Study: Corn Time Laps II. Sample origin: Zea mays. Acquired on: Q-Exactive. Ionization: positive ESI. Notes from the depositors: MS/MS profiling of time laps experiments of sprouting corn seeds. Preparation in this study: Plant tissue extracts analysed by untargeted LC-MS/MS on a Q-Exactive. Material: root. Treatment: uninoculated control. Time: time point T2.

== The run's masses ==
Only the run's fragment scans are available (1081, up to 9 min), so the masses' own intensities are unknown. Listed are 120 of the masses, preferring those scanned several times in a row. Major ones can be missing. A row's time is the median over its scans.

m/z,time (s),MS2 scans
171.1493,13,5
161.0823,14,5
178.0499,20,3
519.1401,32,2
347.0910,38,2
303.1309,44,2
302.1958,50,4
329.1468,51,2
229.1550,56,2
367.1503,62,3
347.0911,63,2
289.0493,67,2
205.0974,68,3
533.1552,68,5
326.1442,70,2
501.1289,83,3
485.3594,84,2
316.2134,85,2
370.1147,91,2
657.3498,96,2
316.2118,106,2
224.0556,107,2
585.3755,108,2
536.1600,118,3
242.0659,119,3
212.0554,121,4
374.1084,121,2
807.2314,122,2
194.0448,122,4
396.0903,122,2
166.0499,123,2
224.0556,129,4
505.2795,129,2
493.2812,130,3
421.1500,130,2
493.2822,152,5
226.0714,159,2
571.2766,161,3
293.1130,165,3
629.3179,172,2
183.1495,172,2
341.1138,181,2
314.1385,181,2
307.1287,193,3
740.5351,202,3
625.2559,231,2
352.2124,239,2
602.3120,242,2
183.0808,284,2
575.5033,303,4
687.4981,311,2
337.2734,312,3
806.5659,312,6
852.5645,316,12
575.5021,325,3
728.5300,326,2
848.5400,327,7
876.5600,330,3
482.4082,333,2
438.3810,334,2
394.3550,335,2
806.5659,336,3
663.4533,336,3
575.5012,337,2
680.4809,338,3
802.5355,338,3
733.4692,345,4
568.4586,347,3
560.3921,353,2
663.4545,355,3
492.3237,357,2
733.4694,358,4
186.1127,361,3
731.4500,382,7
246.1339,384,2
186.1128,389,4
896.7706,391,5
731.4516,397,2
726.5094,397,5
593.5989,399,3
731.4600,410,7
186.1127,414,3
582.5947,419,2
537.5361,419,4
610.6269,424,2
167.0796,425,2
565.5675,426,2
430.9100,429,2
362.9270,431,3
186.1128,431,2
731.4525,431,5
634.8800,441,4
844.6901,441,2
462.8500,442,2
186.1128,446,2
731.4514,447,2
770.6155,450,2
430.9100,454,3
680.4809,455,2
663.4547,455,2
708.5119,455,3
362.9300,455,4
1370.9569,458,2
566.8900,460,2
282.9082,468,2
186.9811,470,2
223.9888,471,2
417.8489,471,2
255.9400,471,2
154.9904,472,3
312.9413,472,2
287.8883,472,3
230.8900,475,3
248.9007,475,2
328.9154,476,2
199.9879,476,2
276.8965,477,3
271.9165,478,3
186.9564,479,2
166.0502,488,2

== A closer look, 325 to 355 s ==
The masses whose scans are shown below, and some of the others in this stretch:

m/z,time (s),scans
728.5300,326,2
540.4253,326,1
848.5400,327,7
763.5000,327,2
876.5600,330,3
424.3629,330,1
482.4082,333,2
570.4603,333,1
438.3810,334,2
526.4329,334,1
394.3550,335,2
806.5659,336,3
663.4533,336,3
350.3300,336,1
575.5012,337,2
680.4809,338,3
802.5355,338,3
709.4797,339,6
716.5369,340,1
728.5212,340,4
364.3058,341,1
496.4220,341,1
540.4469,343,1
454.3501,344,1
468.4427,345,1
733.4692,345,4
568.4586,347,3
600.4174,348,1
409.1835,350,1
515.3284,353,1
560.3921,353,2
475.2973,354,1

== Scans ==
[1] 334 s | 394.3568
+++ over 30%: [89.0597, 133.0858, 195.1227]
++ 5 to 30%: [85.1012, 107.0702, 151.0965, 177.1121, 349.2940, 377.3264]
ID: Low-mass fragments fit 133.0858 C6H13O3+, 107.0702 C4H11O3+, 89.0597 C4H9O2+, 85.1012 C6H13+.

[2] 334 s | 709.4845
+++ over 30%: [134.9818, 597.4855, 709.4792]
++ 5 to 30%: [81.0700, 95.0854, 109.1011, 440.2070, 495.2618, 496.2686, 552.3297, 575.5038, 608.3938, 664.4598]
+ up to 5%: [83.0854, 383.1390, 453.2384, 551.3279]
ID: Low-mass fragments fit 109.1011 C8H13+, 95.0854 C7H11+, 81.0700 C6H9+.

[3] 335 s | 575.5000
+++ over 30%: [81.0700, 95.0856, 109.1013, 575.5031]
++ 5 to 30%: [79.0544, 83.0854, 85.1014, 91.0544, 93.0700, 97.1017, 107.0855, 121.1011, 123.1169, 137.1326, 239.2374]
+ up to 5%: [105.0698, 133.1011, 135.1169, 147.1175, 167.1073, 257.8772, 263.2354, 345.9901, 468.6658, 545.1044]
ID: Tentative formulas, best first: C32H67N2O6+, score 0.27. Low-mass fragments fit 137.1326 C10H17+, 133.1011 C10H13+, 123.1169 C9H15+, 121.1011 C9H13+, 109.1013 C8H13+, 107.0855 C8H11+, 105.0698 C8H9+, 97.1017 C7H13+, 95.0856 C7H11+, 93.0700 C7H9+, 91.0544 C7H7+, 85.1014 C6H13+, 83.0854 C6H11+, 81.0700 C6H9+, 79.0544 C6H7+.

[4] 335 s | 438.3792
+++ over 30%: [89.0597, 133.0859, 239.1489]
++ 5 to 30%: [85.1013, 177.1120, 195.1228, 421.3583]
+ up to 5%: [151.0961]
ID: C23H52NO6+; most likely C23H48O6 as [M+NH4]+. No structure assigned.
Peaks: 239.1489: C10H23O6+; 195.1228: C8H19O5+; 151.0961: C6H15O4+; 85.1013: C6H13+
Structure candidates for C23H48O6 [M+NH4]+, most likely first: 2-[2-[2-[2-(2-tridecoxyethoxy)ethoxy]ethoxy]ethoxy]ethanol, CCCCCCCCCCCCCOCCOCCOCCOCCOCCO 0.20; CCCCCCCCCCCC(C)OCCOCCOCCOCCOCCO (in silico) 0.11; not listed 0.69

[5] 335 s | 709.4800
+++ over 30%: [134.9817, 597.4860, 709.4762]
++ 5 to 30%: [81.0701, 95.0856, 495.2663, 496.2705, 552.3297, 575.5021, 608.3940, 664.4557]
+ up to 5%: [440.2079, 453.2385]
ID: Composition C38H71NaO8P+; not identified further. Class: Glycerophospholipids.
Peaks: 709.4762: C38H71NaO8P+ (precursor); 453.2385: C22H39NaO6P+; 134.9817: CH5NaO4P+; 95.0856: C7H11+; 81.0701: C6H9+

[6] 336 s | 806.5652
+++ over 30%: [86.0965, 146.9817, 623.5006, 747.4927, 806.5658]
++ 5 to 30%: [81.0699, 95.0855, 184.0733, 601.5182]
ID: C44H82NNaO8P+; most likely C44H82NO8P as [M+Na]+. No structure assigned.
Peaks: 806.5658: C44H82NNaO8P+ (precursor); 747.4927: C41H73NaO8P+; 146.9817: C2H5NaO4P+; 95.0855: C7H11+; 86.0965: C5H12N+; 81.0699: C6H9+

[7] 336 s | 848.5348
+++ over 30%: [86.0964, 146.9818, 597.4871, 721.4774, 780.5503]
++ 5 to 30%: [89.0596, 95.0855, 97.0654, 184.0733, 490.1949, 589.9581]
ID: Low-mass fragments fit 97.0654 C6H9O+, 95.0855 C7H11+, 89.0596 C4H9O2+, 86.0964 C5H12N+.

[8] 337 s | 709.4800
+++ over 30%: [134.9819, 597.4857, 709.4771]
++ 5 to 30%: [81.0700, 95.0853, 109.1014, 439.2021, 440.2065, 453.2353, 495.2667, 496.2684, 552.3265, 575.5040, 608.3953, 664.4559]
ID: Composition C38H71NaO8P+; not identified further.

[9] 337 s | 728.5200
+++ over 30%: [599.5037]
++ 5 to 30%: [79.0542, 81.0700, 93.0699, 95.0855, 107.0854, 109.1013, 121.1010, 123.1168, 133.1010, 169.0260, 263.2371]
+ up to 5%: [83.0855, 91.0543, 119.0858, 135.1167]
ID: Ion formula probably C40H75NO8P+. Class: Glycerophospholipids.
Peaks: 599.5037: C39H67O4+; 263.2371: C18H31O+; 169.0260: C4H10O5P+; 135.1167: C10H15+; 133.1010: C10H13+; 123.1168: C9H15+; 121.1010: C9H13+; 119.0858: C9H11+; 109.1013: C8H13+; 107.0854: C8H11+; 95.0855: C7H11+; 93.0699: C7H9+; 91.0543: C7H7+; 83.0855: C6H11+; 81.0700: C6H9+; 79.0542: C6H7+

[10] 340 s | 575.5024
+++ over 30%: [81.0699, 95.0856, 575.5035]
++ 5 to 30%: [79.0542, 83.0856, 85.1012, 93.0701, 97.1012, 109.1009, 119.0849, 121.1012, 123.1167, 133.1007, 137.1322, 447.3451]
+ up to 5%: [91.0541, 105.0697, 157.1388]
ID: C37H67O4+; most likely C37H68O5 as [M+H-H2O]+. No structure assigned. Class: Glycerolipids. This scan alone may not settle the call.
Peaks: 575.5035: C37H67O4+ (precursor); 447.3451: C28H47O4+; 137.1322: C10H17+; 133.1007: C10H13+; 123.1167: C9H15+; 121.1012: C9H13+; 119.0849: C9H11+; 109.1009: C8H13+; 105.0697: C8H9+; 97.1012: C7H13+; 95.0856: C7H11+; 93.0701: C7H9+; 91.0541: C7H7+; 85.1012: C6H13+; 83.0856: C6H11+; 81.0699: C6H9+; 79.0542: C6H7+

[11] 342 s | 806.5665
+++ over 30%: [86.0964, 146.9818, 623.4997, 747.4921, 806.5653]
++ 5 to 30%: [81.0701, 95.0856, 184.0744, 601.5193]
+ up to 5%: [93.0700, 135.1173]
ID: C44H82NNaO8P+; most likely C44H82NO8P as [M+Na]+. No structure assigned. Class: Glycerophospholipids.
Peaks: 806.5653: C44H82NNaO8P+ (precursor); 747.4921: C41H73NaO8P+; 146.9818: C2H5NaO4P+; 135.1173: C10H15+; 95.0856: C7H11+; 93.0700: C7H9+; 86.0964: C5H12N+; 81.0701: C6H9+

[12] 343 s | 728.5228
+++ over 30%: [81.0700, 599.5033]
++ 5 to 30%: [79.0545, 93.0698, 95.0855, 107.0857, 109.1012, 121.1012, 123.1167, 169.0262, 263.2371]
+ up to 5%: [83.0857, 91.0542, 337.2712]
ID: [M+NH4]+ of C40H71O8P; probably CCCCCC=CCC=CCCCCCCCC(=O)OCC(COP(=O)(O)OC)OC(=O)CCCCCCCC=CCC=CCCCCC or a near isomer. Class: Glycerophospholipids.
Peaks: 599.5033: C39H67O4+; 263.2371: C18H31O+; 169.0262: C4H10O5P+; 123.1167: C9H15+; 121.1012: C9H13+; 109.1012: C8H13+; 107.0857: C8H11+; 95.0855: C7H11+; 93.0698: C7H9+; 91.0542: C7H7+; 83.0857: C6H11+; 81.0700: C6H9+; 79.0545: C6H7+

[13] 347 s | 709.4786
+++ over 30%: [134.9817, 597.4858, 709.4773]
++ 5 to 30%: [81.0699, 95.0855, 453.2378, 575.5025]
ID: C38H71NaO8P+; most likely C38H71O8P as [M+Na]+. No structure assigned. Class: Glycerophospholipids.
Peaks: 709.4773: C38H71NaO8P+ (precursor); 453.2378: C22H39NaO6P+; 134.9817: CH5NaO4P+; 95.0855: C7H11+; 81.0699: C6H9+

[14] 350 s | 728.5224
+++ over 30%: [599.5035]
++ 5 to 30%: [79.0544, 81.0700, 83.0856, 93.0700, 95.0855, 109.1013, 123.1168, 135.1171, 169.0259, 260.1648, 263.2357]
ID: [M+NH4]+ of C40H71O8P; probably CCCCCC=CCC=CCCCCCCCC(=O)OCC(COP(=O)(O)OC)OC(=O)CCCCCCCC=CCC=CCCCCC or a near isomer. Class: Glycerophospholipids.
Peaks: 599.5035: C39H67O4+; 260.1648: C16H22NO2+; 169.0259: C4H10O5P+; 135.1171: C10H15+; 123.1168: C9H15+; 109.1013: C8H13+; 95.0855: C7H11+; 93.0700: C7H9+; 83.0856: C6H11+; 81.0700: C6H9+; 79.0544: C6H7+

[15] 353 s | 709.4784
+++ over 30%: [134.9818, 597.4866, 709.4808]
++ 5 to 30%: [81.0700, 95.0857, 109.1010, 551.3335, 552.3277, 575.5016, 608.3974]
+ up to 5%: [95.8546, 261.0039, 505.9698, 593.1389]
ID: C38H71NaO8P+; most likely C38H71O8P as [M+Na]+. No structure assigned. Class: Glycerophospholipids.
Peaks: 709.4808: C38H71NaO8P+ (precursor); 134.9818: CH5NaO4P+; 109.1010: C8H13+; 95.0857: C7H11+; 81.0700: C6H9+

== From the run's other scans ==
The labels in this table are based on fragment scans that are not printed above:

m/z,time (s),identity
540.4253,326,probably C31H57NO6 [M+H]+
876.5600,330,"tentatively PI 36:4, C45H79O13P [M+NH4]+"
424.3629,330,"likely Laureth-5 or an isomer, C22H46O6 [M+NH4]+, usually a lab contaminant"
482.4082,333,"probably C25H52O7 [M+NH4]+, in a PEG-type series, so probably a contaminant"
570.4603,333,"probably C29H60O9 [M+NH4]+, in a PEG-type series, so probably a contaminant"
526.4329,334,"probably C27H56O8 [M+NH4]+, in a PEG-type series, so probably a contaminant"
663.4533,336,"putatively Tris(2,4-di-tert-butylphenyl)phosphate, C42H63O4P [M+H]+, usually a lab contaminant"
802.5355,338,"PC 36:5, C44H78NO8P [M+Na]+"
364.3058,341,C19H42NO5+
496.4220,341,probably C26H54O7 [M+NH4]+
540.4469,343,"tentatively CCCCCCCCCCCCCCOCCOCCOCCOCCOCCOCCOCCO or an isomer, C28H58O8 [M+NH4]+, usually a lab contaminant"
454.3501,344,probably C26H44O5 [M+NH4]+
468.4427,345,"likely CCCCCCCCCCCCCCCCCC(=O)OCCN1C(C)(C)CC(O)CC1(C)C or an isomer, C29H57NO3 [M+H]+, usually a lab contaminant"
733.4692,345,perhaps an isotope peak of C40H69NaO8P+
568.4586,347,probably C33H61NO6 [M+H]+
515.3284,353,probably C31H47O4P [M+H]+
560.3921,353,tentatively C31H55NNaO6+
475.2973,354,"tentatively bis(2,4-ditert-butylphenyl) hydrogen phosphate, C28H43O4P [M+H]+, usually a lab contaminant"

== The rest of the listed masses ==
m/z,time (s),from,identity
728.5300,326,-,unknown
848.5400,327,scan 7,unknown
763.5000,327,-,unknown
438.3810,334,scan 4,"probably C23H48O6 [M+NH4]+, in a PEG-type series, so probably a contaminant"
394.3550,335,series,"likely a PEG-type polymer or detergent, one of a series with steps of C2H4O"
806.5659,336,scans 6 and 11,probably C44H82NO8P [M+Na]+
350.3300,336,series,"likely a PEG-type polymer or detergent, one of a series with steps of C2H4O"
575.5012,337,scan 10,probably C37H68O5 [M+H-H2O]+
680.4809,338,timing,"probably [M+NH4]+ of the molecule that gives 663.4533 (putatively Tris(2,4-di-tert-butylphenyl)phosphate), usually a lab contaminant"
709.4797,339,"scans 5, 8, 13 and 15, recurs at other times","probably C38H71O8P [M+Na]+ (perhaps background, or a peak's tail)"
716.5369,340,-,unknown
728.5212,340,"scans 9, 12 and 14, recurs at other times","likely CCCCCC=CCC=CCCCCCCCC(=O)OCC(COP(=O)(O)OC)OC(=O)CCCCCCCC=CCC=CCCCCC or an isomer, C40H71O8P [M+NH4]+ (perhaps background, or a peak's tail)"
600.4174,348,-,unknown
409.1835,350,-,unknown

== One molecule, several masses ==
- At 336 s, 2 masses probably come from one molecule, putatively Tris(2,4-di-tert-butylphenyl)phosphate (C42H63O4P), usually a lab contaminant: 663.4533 [M+H]+ and 680.4809 [M+NH4]+.